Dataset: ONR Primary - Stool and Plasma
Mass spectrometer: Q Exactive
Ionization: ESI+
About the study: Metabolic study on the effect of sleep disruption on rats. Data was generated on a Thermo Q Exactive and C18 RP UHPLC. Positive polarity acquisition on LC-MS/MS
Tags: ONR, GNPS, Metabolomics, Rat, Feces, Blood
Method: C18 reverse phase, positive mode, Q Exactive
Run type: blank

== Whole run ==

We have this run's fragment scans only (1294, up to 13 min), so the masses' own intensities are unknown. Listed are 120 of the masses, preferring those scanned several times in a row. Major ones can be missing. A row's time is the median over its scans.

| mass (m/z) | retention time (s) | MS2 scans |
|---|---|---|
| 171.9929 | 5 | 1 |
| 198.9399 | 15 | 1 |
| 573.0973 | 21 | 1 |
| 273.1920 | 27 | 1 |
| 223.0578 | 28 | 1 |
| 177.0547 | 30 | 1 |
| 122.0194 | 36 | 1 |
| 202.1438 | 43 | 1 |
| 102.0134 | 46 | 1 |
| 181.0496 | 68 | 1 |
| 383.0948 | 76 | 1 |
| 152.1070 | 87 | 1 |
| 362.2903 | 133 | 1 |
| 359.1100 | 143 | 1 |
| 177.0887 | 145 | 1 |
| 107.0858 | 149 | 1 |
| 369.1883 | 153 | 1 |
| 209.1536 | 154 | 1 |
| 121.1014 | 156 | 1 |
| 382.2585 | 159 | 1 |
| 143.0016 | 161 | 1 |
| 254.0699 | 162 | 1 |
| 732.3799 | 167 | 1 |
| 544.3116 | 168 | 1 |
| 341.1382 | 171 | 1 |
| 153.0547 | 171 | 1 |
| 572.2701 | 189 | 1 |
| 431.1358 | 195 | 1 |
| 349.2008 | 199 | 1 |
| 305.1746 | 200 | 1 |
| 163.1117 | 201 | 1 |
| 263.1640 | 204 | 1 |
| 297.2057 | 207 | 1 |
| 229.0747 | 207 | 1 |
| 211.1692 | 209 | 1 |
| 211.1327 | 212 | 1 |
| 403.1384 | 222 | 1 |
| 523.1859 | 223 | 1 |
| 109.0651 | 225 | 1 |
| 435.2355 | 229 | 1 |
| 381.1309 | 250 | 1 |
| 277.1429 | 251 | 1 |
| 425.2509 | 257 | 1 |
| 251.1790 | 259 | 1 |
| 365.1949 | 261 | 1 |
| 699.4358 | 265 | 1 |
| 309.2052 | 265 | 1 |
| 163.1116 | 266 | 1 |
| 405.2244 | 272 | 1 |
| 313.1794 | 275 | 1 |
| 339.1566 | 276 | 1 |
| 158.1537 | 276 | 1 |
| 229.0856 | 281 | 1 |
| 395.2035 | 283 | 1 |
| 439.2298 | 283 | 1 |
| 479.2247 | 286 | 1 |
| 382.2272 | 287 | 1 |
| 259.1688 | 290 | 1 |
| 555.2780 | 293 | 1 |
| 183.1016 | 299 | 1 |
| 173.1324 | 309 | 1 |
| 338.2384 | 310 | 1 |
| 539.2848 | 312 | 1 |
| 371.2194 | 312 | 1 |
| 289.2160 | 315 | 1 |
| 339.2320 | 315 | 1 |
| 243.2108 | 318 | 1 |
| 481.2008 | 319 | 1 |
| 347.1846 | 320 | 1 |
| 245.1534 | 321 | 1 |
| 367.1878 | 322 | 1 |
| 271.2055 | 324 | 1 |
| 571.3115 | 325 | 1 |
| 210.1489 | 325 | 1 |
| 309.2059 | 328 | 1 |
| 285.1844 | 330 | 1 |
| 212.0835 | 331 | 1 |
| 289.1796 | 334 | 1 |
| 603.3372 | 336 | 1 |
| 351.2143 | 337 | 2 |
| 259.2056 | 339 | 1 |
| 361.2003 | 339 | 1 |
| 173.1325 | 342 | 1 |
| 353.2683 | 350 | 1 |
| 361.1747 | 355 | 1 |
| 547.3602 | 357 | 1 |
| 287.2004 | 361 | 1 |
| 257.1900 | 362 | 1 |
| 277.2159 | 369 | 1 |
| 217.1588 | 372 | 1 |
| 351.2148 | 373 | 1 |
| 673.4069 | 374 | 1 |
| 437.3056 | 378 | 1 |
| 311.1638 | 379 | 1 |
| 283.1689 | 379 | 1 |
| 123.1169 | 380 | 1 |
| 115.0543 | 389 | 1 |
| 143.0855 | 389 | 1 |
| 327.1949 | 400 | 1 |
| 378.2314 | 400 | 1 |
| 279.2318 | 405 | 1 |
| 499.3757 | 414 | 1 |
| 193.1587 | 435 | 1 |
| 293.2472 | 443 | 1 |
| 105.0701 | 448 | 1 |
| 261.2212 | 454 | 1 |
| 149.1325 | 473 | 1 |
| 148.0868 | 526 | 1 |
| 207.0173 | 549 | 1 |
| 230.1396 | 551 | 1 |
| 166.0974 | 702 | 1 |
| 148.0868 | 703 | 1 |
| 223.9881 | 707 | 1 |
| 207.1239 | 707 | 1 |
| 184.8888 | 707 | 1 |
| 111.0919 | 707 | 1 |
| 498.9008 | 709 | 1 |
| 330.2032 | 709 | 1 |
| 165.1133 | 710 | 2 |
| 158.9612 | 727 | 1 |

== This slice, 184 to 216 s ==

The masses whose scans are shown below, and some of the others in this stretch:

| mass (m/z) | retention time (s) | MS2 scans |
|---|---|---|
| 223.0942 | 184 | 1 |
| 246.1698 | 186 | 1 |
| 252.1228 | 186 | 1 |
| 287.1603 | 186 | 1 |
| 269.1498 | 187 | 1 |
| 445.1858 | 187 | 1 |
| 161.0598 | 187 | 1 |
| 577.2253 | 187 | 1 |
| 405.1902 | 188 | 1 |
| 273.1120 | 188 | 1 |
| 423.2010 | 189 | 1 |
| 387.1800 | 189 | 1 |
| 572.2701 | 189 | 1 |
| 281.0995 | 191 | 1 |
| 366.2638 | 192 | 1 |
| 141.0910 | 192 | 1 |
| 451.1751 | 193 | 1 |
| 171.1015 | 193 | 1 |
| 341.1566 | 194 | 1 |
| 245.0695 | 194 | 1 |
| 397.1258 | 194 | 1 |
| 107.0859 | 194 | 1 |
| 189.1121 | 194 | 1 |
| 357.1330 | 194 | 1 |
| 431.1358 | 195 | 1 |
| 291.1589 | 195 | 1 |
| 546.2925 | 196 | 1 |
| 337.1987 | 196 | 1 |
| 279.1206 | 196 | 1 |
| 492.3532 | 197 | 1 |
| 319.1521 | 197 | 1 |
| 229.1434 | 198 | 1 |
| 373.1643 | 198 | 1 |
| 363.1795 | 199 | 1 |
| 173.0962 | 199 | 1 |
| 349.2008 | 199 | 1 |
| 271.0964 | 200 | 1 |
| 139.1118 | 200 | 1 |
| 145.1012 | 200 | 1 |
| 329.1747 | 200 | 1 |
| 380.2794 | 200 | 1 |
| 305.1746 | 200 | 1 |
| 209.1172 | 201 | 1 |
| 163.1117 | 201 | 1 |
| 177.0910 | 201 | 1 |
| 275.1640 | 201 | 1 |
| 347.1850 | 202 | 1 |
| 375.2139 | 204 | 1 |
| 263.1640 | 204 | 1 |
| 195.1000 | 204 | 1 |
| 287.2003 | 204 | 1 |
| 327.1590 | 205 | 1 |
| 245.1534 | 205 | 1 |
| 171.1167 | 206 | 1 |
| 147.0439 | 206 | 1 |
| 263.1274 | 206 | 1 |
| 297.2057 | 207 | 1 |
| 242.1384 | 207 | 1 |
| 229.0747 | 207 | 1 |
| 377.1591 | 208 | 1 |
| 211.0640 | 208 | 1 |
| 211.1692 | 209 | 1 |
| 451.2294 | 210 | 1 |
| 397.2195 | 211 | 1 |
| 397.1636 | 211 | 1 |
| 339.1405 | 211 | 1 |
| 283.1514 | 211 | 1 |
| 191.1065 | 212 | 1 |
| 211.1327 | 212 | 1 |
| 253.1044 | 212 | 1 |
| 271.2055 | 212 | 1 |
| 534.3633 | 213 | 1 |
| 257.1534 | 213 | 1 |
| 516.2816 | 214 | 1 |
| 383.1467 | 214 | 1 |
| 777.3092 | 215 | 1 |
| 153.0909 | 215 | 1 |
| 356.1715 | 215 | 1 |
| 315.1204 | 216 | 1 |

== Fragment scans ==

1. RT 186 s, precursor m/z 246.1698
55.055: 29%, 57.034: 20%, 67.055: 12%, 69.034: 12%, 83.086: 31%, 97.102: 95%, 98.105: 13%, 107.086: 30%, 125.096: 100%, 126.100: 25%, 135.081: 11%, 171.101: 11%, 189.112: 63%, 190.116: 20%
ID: Ion C12H24NO4+, likely [M+NH4]+ of C12H20O4; structure open.
Chance of each structure for C12H20O4 [M+NH4]+:
- 2-methyl-1,4-dioxacyclotridecane-5,13-dione, CC1COC(=O)CCCCCCCC(=O)O1, p=0.20
- 1,5-dioxacyclotetradecane-6,14-dione, O=C1CCCCCCCC(=O)OCCCO1, p=0.10
- none of these, p=0.70
Peaks:
- 189.112 C9H17O4+ loss of C3H7N
- 171.101 C9H15O3+ loss of C3H9NO
- 135.081 C9H11O+
- 125.096 C8H13O+
- 107.086 C8H11+
- 97.102 C7H13+
- 83.086 C6H11+
- 69.034 C4H5O+
- 67.055 C5H7+
- 57.034 C3H5O+
- 55.055 C4H7+

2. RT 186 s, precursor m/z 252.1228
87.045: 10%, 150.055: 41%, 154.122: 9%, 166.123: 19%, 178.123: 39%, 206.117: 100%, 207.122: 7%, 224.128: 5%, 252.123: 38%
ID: The ion is C13H18NO4+.
Peaks:
- 252.123 precursor
- 224.128 C12H18NO3+ loss of CO
- 206.117 C12H16NO2+ loss of CH2O2
- 178.123 C11H16NO+ loss of C2H2O3
- 166.123 C10H16NO+ loss of C3H2O3
- 154.122 C9H16NO+ loss of C4H2O3
- 150.055 C8H8NO2+
- 87.045 C4H7O2+

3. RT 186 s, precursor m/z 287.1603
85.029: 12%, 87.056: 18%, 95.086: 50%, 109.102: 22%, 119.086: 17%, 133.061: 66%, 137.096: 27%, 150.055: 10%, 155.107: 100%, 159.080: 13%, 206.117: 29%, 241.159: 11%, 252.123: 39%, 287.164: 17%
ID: Ion C13H23N2O5+, likely [M+H]+ of C13H22N2O5; structure open. Likely class: Carboxylic acids and derivatives.
Chance of each structure for C13H22N2O5 [M+H]+:
- CCCCCC(=O)CCC(=O)NC(CC(N)=O)C(=O)O (in silico), p=0.16
- none of these, p=0.84
Peaks:
- 287.164 precursor
- 252.123 C13H18NO4+ loss of H2O + NH3
- 206.117 C12H16NO2+
- 159.080 C11H11O+
- 155.107 C9H15O2+
- 150.055 C8H8NO2+
- 137.096 C9H13O+
- 133.061 C4H9N2O3+
- 119.086 C9H11+
- 109.102 C8H13+
- 95.086 C7H11+
- 87.056 C3H7N2O+
- 85.029 C4H5O2+

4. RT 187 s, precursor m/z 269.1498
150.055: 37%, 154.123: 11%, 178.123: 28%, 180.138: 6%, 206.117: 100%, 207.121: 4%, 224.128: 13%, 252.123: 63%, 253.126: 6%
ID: Appears at about the same time as scan 3, and together they fit one molecule, C13H22N2O5, as [M+H]+ there and [M+H-H2O]+ here. The ion is then C13H21N2O4+.
Peaks:
- 252.123 C13H18NO4+ loss of NH3
- 224.128 C12H18NO3+ loss of CH3NO
- 206.117 C12H16NO2+ loss of CH5NO2
- 180.138 C11H18NO+ loss of C2H3NO3
- 178.123 C11H16NO+ loss of C2H5NO3
- 154.123 C9H16NO+
- 150.055 C8H8NO2+

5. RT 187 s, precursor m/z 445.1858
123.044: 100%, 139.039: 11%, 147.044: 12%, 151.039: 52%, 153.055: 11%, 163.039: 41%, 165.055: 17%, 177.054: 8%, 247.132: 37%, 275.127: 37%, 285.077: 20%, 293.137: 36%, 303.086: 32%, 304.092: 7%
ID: Ion C24H29O8+, likely [M+H]+ of C24H28O8; structure open. Likely class: Flavonoids.
Peaks:
- 285.077 C16H13O5+
- 247.132 C15H19O3+
- 177.054 C10H9O3+
- 165.055 C9H9O3+
- 163.039 C9H7O3+
- 153.055 C8H9O3+
- 151.039 C8H7O3+
- 147.044 C9H7O2+
- 139.039 C7H7O3+
- 123.044 C7H7O2+

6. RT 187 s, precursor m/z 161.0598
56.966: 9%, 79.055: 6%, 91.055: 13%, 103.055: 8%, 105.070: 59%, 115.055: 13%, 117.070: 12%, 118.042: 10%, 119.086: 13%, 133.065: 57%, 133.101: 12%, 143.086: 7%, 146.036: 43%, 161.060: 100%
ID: The ion is C10H9O2+. Likely class: Cinnamic acids and derivatives.
Peaks:
- 161.060 precursor
- 146.036 C9H6O2+•
- 133.065 C9H9O+ loss of CO
- 118.042 C8H6O+•
- 117.070 C9H9+ loss of CO2
- 115.055 C9H7+ loss of CH2O2
- 105.070 C8H9+ loss of C2O2
- 103.055 C8H7+ loss of C2H2O2
- 91.055 C7H7+ loss of C3H2O2
- 79.055 C6H7+ loss of C4H2O2

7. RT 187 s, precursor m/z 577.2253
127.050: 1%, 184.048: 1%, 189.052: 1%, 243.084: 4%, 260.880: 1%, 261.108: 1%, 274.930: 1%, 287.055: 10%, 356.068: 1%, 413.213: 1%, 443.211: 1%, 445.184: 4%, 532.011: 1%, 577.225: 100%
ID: Ion formula probably C27H38NaO12+.
Chance of each structure for C27H38O12 [M+Na]+:
- Ssioriside, COc1cc(CC(CO)C(COC2OCC(O)C(O)C2O)Cc2cc(OC)c(O)c(OC)c2)cc(OC)c1O, p=0.29
- none of these, p=0.71
Peaks:
- 577.225 precursor
- 445.184 C22H30NaO8+
- 287.055 C15H11O6+
- 243.084 C9H16NaO6+
- 189.052 C9H10NaO3+

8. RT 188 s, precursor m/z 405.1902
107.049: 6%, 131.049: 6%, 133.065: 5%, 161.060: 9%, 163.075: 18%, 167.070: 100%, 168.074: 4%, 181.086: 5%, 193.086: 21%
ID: The ion is C22H29O7+.
Peaks:
- 193.086 C11H13O3+
- 181.086 C10H13O3+
- 167.070 C9H11O3+
- 163.075 C10H11O2+
- 161.060 C10H9O2+
- 133.065 C9H9O+
- 131.049 C9H7O+
- 107.049 C7H7O+

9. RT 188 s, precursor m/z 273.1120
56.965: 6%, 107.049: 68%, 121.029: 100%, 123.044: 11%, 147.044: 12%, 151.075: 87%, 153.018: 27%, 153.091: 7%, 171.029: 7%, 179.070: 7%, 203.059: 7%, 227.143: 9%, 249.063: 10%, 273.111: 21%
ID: Ion C16H17O4+, likely [M+H]+ of C16H16O4; structure open.
Peaks:
- 273.111 precursor
- 179.070 C10H11O3+ loss of C6H6O
- 153.091 C9H13O2+
- 153.018 C7H5O4+
- 151.075 C9H11O2+
- 147.044 C9H7O2+
- 123.044 C7H7O2+
- 121.029 C7H5O2+
- 107.049 C7H7O+

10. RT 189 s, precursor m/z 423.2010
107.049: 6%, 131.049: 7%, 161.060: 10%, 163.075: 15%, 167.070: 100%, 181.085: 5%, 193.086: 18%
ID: [M+H]+ of C22H30O8; best candidate, uncertain: 5,5'-Dimethoxysecoisolariciresinol, COc1cc(CC(CO)C(CO)Cc2cc(OC)c(O)c(OC)c2)cc(OC)c1O. Likely class: Dibenzylbutane lignans.
Chance of each structure for C22H30O8 [M+H]+:
- 5,5'-Dimethoxysecoisolariciresinol, COc1cc(CC(CO)C(CO)Cc2cc(OC)c(O)c(OC)c2)cc(OC)c1O, p=0.56
- COc1cc(CC(O)C(O)CC(O)CCc2cc(OC)c(O)c(OC)c2)ccc1O, p=0.04
- none of these, p=0.40
Peaks:
- 193.086 C11H13O3+
- 181.085 C10H13O3+
- 167.070 C9H11O3+
- 163.075 C10H11O2+
- 161.060 C10H9O2+
- 131.049 C9H7O+
- 107.049 C7H7O+

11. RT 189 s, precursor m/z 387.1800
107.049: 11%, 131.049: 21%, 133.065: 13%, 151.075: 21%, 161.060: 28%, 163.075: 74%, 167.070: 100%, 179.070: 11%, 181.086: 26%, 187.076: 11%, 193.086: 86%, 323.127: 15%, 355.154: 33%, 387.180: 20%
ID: Elutes with scan 10, and the two masses fit one molecule, C22H30O8, as [M+H]+ there and [M+H-2H2O]+ here. So this ion is probably C22H27O6+.
Peaks:
- 387.180 precursor
- 355.154 C21H23O5+ loss of CH4O
- 323.127 C20H19O4+
- 193.086 C11H13O3+
- 187.076 C12H11O2+
- 181.086 C10H13O3+
- 179.070 C10H11O3+
- 167.070 C9H11O3+
- 163.075 C10H11O2+
- 161.060 C10H9O2+
- 151.075 C9H11O2+
- 133.065 C9H9O+
- 131.049 C9H7O+
- 107.049 C7H7O+

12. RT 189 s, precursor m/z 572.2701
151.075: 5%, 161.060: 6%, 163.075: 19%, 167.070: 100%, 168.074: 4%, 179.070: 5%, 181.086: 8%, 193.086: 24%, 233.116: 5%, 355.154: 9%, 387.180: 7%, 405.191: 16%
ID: [M+NH4]+ of C27H38O12; a weak lead is Ssioriside, COc1cc(CC(CO)C(COC2OCC(O)C(O)C2O)Cc2cc(OC)c(O)c(OC)c2)cc(OC)c1O or something close to it.
Peaks:
- 405.191 C22H29O7+
- 193.086 C11H13O3+
- 181.086 C10H13O3+
- 179.070 C10H11O3+
- 167.070 C9H11O3+
- 163.075 C10H11O2+
- 161.060 C10H9O2+
- 151.075 C9H11O2+

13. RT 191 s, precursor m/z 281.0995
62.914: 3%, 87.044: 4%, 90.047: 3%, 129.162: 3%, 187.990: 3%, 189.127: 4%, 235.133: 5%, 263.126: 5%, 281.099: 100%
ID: Ion formula probably C12H18NaO6+. This ion alone may not settle the call.

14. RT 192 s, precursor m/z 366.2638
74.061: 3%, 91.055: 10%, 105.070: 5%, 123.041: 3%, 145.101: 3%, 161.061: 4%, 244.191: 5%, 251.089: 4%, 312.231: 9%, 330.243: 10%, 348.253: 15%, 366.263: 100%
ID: Ion C21H36NO4+, likely [M+H]+ of C21H35NO4; structure open.
Peaks:
- 366.263 precursor
- 348.253 C21H34NO3+ loss of H2O
- 330.243 C21H32NO2+ loss of 2 H2O
- 244.191 C13H26NO3+
- 145.101 C11H13+
- 105.070 C8H9+
- 91.055 C7H7+
- 74.061 C3H8NO+

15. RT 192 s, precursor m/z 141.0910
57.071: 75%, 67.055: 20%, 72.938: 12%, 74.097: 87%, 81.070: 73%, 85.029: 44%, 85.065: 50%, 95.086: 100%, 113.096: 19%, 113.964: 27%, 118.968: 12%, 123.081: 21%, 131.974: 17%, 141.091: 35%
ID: Ion C8H13O2+, likely [M+H]+ of C8H12O2; structure open.
Peaks:
- 141.091 precursor
- 123.081 C8H11O+ loss of H2O
- 113.096 C7H13O+ loss of CO
- 95.086 C7H11+ loss of CH2O2
- 85.065 C5H9O+ loss of C3H4O
- 85.029 C4H5O2+ loss of C4H8
- 81.070 C6H9+ loss of C2H4O2
- 67.055 C5H7+ loss of C3H6O2
- 57.071 C4H9+ loss of C4H4O2

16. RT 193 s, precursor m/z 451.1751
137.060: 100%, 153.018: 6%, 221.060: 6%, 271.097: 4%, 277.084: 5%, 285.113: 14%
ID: Ion C26H27O7+, likely [M+H]+ of C26H26O7; structure open.
Chance of each structure for C26H26O7 [M+H]+:
- COc1cc(C2Oc3cc(OCCO)c4c(c3CC2O)CCc2cc(O)ccc2-4)ccc1O, p=0.50
- none of these, p=0.50
Peaks:
- 285.113 C17H17O4+
- 271.097 C16H15O4+
- 221.060 C15H9O2+
- 153.018 C7H5O4+
- 137.060 C8H9O2+

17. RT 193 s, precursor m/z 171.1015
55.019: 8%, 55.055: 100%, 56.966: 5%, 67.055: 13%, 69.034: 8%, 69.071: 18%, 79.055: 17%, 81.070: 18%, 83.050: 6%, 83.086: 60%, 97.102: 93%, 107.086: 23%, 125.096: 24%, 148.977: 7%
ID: The ion is C9H15O3+. Likely class: Lactones.
Peaks:
- 125.096 C8H13O+ loss of CH2O2
- 107.086 C8H11+ loss of CH2O2 + H2O
- 97.102 C7H13+ loss of C2H2O3
- 83.086 C6H11+ loss of C3H4O3
- 83.050 C5H7O+ loss of C4H8O2
- 81.070 C6H9+ loss of C3H6O3
- 79.055 C6H7+ loss of C3H8O3
- 69.071 C5H9+
- 69.034 C4H5O+
- 67.055 C5H7+
- 55.055 C4H7+
- 55.019 C3H3O+

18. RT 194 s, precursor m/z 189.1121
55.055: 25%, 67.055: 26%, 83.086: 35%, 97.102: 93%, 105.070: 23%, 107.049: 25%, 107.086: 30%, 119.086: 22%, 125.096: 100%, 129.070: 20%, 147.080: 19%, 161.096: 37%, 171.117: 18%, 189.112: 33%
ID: The ion is C9H17O4+.
Peaks:
- 189.112 precursor
- 125.096 C8H13O+ loss of CH2O2 + H2O
- 107.086 C8H11+
- 107.049 C7H7O+
- 105.070 C8H9+
- 97.102 C7H13+ loss of C2H4O4
- 83.086 C6H11+
- 67.055 C5H7+
- 55.055 C4H7+

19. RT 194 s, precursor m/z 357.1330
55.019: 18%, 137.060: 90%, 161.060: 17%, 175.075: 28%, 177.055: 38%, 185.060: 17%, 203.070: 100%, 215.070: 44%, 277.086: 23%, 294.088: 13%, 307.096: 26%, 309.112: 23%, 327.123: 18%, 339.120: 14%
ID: The ion is C20H21O6+.
Peaks:
- 327.123 C19H19O5+ loss of CH2O
- 309.112 C19H17O4+ loss of CH4O2
- 307.096 C19H15O4+
- 294.088 C18H14O4+•
- 277.086 C18H13O3+
- 215.070 C13H11O3+
- 203.070 C12H11O3+
- 185.060 C12H9O2+
- 177.055 C10H9O3+
- 175.075 C11H11O2+
- 161.060 C10H9O2+
- 137.060 C8H9O2+
- 55.019 C3H3O+

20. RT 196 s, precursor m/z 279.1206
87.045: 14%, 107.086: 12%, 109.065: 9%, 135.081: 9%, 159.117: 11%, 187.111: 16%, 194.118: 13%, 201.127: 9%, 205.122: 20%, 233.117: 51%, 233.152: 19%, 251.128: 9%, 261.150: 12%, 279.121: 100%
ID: Ion formula probably C13H20NaO5+. This ion alone may not settle the call.

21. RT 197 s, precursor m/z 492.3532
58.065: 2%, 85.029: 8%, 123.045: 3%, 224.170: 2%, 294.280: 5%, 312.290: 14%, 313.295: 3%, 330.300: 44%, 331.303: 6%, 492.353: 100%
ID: Ion C25H50NO8+, likely [M+H]+ of C25H49NO8; structure open.
Peaks:
- 492.353 precursor
- 330.300 C19H40NO3+
- 312.290 C19H38NO2+
- 294.280 C19H36NO+
- 123.045 C7H7O2+
- 85.029 C4H5O2+
- 58.065 C3H8N+

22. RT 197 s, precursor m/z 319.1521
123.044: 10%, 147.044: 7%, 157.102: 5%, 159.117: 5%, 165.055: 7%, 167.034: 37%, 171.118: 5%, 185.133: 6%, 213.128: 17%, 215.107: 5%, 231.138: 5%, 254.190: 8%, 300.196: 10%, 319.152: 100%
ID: By mass alone: 159.117 C12H15+, 157.102 C12H13+, 123.044 C7H7O2+. No confident formula. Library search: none.

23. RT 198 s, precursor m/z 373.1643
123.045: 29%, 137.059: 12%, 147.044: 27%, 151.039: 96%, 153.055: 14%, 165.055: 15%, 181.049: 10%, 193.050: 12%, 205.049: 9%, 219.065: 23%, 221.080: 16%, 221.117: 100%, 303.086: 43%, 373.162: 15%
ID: Ion C21H25O6+, likely [M+H]+ of C21H24O6; structure open.
Peaks:
- 373.162 precursor
- 303.086 C16H15O6+ loss of C5H10
- 221.117 C13H17O3+
- 221.080 C12H13O4+
- 219.065 C12H11O4+
- 205.049 C11H9O4+
- 193.050 C10H9O4+
- 181.049 C9H9O4+
- 165.055 C9H9O3+
- 153.055 C8H9O3+
- 151.039 C8H7O3+
- 147.044 C9H7O2+
- 137.059 C8H9O2+
- 123.045 C7H7O2+

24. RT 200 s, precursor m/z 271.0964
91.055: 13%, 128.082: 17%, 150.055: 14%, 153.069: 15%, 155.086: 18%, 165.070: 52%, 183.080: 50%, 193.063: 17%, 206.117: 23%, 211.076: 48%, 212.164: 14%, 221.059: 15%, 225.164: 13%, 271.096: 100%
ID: Ion C16H15O4+, likely [M+H]+ of C16H14O4; structure open. A better scan would help confirm this.
Chance of each structure for C16H14O4 [M+H]+:
- COc1cc(C=Cc2ccc(O)c(C=O)c2)ccc1O, p=0.31
- COc1cc(C=Cc2ccc(O)cc2)cc(C=O)c1O (in silico), p=0.03
- none of these, p=0.66
Peaks:
- 271.096 precursor
- 221.059 C15H9O2+
- 211.076 C14H11O2+ loss of C2H4O2
- 183.080 C13H11O+ loss of C3H4O3
- 165.070 C13H9+
- 155.086 C12H11+
- 153.069 C12H9+
- 91.055 C7H7+

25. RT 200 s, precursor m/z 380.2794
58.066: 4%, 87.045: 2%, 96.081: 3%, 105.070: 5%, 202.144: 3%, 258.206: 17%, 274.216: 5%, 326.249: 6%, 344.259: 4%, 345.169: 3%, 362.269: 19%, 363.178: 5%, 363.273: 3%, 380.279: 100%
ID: Ion C22H38NO4+, likely [M+H]+ of C22H37NO4; structure open.
Peaks:
- 380.279 precursor
- 362.269 C22H36NO3+ loss of H2O
- 344.259 C22H34NO2+ loss of 2 H2O
- 326.249 C22H32NO+ loss of 3 H2O
- 258.206 C14H28NO3+
- 202.144 C10H20NO3+
- 105.070 C8H9+
- 96.081 C6H10N+
- 87.045 C4H7O2+
- 58.066 C3H8N+

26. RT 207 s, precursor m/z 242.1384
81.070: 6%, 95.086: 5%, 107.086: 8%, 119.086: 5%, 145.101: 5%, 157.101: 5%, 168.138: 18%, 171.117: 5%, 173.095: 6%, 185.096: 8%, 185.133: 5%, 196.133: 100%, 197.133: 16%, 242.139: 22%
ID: Ion C12H20NO4+, likely [M+H]+ of C12H19NO4; structure open. Likely class: Carboxylic acids and derivatives.
Peaks:
- 242.139 precursor
- 196.133 C11H18NO2+ loss of CH2O2
- 168.138 C10H18NO+ loss of C2H2O3
- 145.101 C11H13+
- 119.086 C9H11+
- 107.086 C8H11+
- 95.086 C7H11+
- 81.070 C6H9+

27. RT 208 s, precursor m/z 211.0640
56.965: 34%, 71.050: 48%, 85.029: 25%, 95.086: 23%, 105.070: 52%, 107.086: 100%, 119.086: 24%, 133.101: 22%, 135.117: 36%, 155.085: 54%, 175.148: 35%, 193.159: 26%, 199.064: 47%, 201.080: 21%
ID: By mass alone: 119.086 C9H11+, 107.086 C8H11+, 105.070 C8H9+, 95.086 C7H11+. No confident formula. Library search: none.

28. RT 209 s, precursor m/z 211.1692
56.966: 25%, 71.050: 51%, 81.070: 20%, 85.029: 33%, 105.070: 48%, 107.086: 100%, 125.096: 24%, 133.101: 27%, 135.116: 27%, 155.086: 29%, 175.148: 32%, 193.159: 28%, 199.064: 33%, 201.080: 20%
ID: Ion C13H23O2+, likely [M+H]+ of C13H22O2; structure open.
Chance of each structure for C13H22O2 [M+H]+:
- CC(=O)CCC=C(C)CCC(=O)C(C)C (in silico), p=0.09
- C=C1CCC(O)C(C)(C)C1CCC(C)=O, p=0.07
- 4-(4-hydroxy-2,6,6-trimethylcyclohexen-1-yl)butan-2-one, CC(=O)CCC1=C(C)CC(O)CC1(C)C, p=0.04
- none of these, p=0.80
Peaks:
- 193.159 C13H21O+ loss of H2O
- 175.148 C13H19+ loss of 2 H2O
- 135.116 C10H15+ loss of C3H8O2
- 133.101 C10H13+
- 125.096 C8H13O+ loss of C5H10O
- 107.086 C8H11+
- 105.070 C8H9+
- 85.029 C4H5O2+
- 81.070 C6H9+
- 71.050 C4H7O+

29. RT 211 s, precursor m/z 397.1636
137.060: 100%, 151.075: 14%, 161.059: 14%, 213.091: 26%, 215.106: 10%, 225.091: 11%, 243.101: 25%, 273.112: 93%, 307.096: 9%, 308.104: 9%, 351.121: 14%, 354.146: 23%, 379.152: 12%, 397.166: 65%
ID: The ion is C23H25O6+.
Peaks:
- 397.166 precursor
- 273.112 C16H17O4+
- 243.101 C15H15O3+
- 225.091 C15H13O2+
- 215.106 C14H15O2+
- 213.091 C14H13O2+
- 161.059 C10H9O2+
- 151.075 C9H11O2+
- 137.060 C8H9O2+

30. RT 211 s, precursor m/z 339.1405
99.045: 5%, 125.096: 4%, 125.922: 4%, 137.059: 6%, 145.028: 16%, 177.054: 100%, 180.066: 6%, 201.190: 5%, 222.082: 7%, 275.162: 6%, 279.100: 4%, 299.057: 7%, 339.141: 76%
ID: Candidate ion formulas, none certain: C13H27N2O4S2+, score 0.09. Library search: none.

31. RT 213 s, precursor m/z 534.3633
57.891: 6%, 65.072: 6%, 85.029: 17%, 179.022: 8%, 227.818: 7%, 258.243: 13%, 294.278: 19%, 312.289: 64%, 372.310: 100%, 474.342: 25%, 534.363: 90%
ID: Ion C27H52NO9+, likely [M+H]+ of C27H51NO9; structure open.

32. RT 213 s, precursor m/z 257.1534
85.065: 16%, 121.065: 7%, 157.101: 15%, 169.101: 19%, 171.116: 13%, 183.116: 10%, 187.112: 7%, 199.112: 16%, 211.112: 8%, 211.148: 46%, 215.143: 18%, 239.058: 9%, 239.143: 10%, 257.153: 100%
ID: The ion is C17H21O2+.
Peaks:
- 257.153 precursor
- 239.143 C17H19O+ loss of H2O
- 215.143 C15H19O+ loss of C2H2O
- 211.148 C16H19+ loss of CH2O2
- 211.112 C15H15O+ loss of C2H6O
- 199.112 C14H15O+ loss of C3H6O
- 187.112 C13H15O+ loss of C4H6O
- 183.116 C14H15+ loss of C3H6O2
- 171.116 C13H15+ loss of C4H6O2
- 169.101 C13H13+ loss of C4H8O2
- 157.101 C12H13+
- 121.065 C8H9O+
- 85.065 C5H9O+

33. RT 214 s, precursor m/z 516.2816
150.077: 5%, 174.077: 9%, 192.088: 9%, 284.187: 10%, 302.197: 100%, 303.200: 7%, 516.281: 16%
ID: By mass alone: 174.077 C8H8N5+, 150.077 C6H8N5+. Candidate ion formulas, none certain: C26H38N5O6+, score 0.09. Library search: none.

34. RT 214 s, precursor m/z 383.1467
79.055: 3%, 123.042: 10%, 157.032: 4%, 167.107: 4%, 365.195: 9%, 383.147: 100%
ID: The ion is C20H24NaO6+.
Chance of each structure for C20H24O6 [M+Na]+:
- C=C(CC(OC(=O)C(C)=CC)C1C(=C)C(=O)OC1C=C(C)C=O)C(C)=O, p=0.12
- none of these, p=0.88
Peaks:
- 383.147 precursor
- 167.107 C10H15O2+
- 123.042 C5H8NaO2+
- 79.055 C6H7+

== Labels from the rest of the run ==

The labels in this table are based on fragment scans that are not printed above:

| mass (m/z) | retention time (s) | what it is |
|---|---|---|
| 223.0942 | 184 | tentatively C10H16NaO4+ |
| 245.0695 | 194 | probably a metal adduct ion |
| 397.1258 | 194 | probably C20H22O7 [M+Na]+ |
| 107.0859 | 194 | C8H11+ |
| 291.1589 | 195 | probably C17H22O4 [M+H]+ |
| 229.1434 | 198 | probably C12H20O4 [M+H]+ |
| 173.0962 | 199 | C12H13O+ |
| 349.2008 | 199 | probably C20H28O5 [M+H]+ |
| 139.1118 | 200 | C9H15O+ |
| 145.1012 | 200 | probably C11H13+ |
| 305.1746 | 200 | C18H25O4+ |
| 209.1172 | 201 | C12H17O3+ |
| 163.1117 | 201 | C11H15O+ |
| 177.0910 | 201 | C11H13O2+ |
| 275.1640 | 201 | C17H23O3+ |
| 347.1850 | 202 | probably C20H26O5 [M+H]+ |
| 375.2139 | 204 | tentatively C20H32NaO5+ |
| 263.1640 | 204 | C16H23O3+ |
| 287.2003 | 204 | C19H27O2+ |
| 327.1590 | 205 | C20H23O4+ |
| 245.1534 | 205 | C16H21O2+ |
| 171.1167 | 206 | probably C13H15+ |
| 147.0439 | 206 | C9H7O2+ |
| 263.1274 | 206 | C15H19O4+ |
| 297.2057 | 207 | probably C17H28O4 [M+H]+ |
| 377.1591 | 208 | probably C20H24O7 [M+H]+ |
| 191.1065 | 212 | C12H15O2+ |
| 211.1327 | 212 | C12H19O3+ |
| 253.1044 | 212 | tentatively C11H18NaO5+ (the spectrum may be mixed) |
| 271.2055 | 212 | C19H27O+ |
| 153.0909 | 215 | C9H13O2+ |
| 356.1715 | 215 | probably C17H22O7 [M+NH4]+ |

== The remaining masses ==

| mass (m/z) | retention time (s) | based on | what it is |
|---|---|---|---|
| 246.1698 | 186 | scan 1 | probably C12H20O4 [M+NH4]+ |
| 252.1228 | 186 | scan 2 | C13H18NO4+ |
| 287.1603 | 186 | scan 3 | probably C13H22N2O5 [M+H]+ |
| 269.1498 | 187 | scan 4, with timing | probably [M+H-H2O]+ of the molecule that gives 287.1603 (C13H22N2O5) |
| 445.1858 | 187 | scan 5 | probably C24H28O8 [M+H]+ |
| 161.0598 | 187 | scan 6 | C10H9O2+ |
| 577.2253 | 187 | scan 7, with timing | probably [M+Na]+ of the molecule that gives 572.2701 (tentatively Ssioriside or an isomer) |
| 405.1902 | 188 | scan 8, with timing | probably [M+H-H2O]+ of the molecule that gives 423.2010 (tentatively 5,5'-Dimethoxysecoisolariciresinol) |
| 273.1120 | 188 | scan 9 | probably C16H16O4 [M+H]+ |
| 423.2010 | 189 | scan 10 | tentatively 5,5'-Dimethoxysecoisolariciresinol, C22H30O8 [M+H]+ |
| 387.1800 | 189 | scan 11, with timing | probably [M+H-2H2O]+ of the molecule that gives 423.2010 (tentatively 5,5'-Dimethoxysecoisolariciresinol) |
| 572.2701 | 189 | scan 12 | tentatively Ssioriside or an isomer, C27H38O12 [M+NH4]+ |
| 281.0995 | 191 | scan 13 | tentatively C12H18NaO6+ |
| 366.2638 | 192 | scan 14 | probably C21H35NO4 [M+H]+ |
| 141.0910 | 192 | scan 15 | probably C8H12O2 [M+H]+ |
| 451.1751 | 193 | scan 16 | probably C26H26O7 [M+H]+ |
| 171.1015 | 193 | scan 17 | C9H15O3+ |
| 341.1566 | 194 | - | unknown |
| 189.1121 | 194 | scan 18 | C9H17O4+ |
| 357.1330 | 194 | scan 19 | C20H21O6+ |
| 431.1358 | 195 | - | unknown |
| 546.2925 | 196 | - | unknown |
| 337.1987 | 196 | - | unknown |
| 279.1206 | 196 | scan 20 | tentatively C13H20NaO5+ |
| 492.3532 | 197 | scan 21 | probably C25H49NO8 [M+H]+ |
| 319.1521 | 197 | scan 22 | unknown |
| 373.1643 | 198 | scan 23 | probably C21H24O6 [M+H]+ |
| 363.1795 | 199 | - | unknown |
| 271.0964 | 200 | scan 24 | probably C16H14O4 [M+H]+ |
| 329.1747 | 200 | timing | probably [M+H-H2O]+ of the molecule that gives 347.1850 (C20H26O5) |
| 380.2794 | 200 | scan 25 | probably C22H37NO4 [M+H]+ |
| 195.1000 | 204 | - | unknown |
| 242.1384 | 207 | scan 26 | probably C12H19NO4 [M+H]+ |
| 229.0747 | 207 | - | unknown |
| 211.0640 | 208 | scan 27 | unknown |
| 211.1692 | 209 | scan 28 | probably C13H22O2 [M+H]+ |
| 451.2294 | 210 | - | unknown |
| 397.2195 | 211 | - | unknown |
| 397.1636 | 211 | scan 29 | C23H25O6+ |
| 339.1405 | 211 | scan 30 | unknown |
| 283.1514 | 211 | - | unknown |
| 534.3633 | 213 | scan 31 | probably C27H51NO9 [M+H]+ |
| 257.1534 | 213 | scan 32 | C17H21O2+ |
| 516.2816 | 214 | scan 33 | unknown |
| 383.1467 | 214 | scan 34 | C20H24NaO6+ |
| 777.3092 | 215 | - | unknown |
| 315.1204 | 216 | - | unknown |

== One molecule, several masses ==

- At 186 s, 2 masses probably come from one molecule, C13H22N2O5: 287.1603 [M+H]+ and 269.1498 [M+H-H2O]+.
- At 189 s, 3 masses probably come from one molecule, tentatively 5,5'-Dimethoxysecoisolariciresinol (C22H30O8): 423.2010 [M+H]+, 405.1902 [M+H-H2O]+ and 387.1800 [M+H-2H2O]+.
- At 189 s, 2 masses probably come from one molecule, tentatively Ssioriside or an isomer (C27H38O12): 572.2701 [M+NH4]+ and 577.2253 [M+Na]+.
- At 202 s, 2 masses probably come from one molecule, C20H26O5: 347.1850 [M+H]+ and 329.1747 [M+H-H2O]+.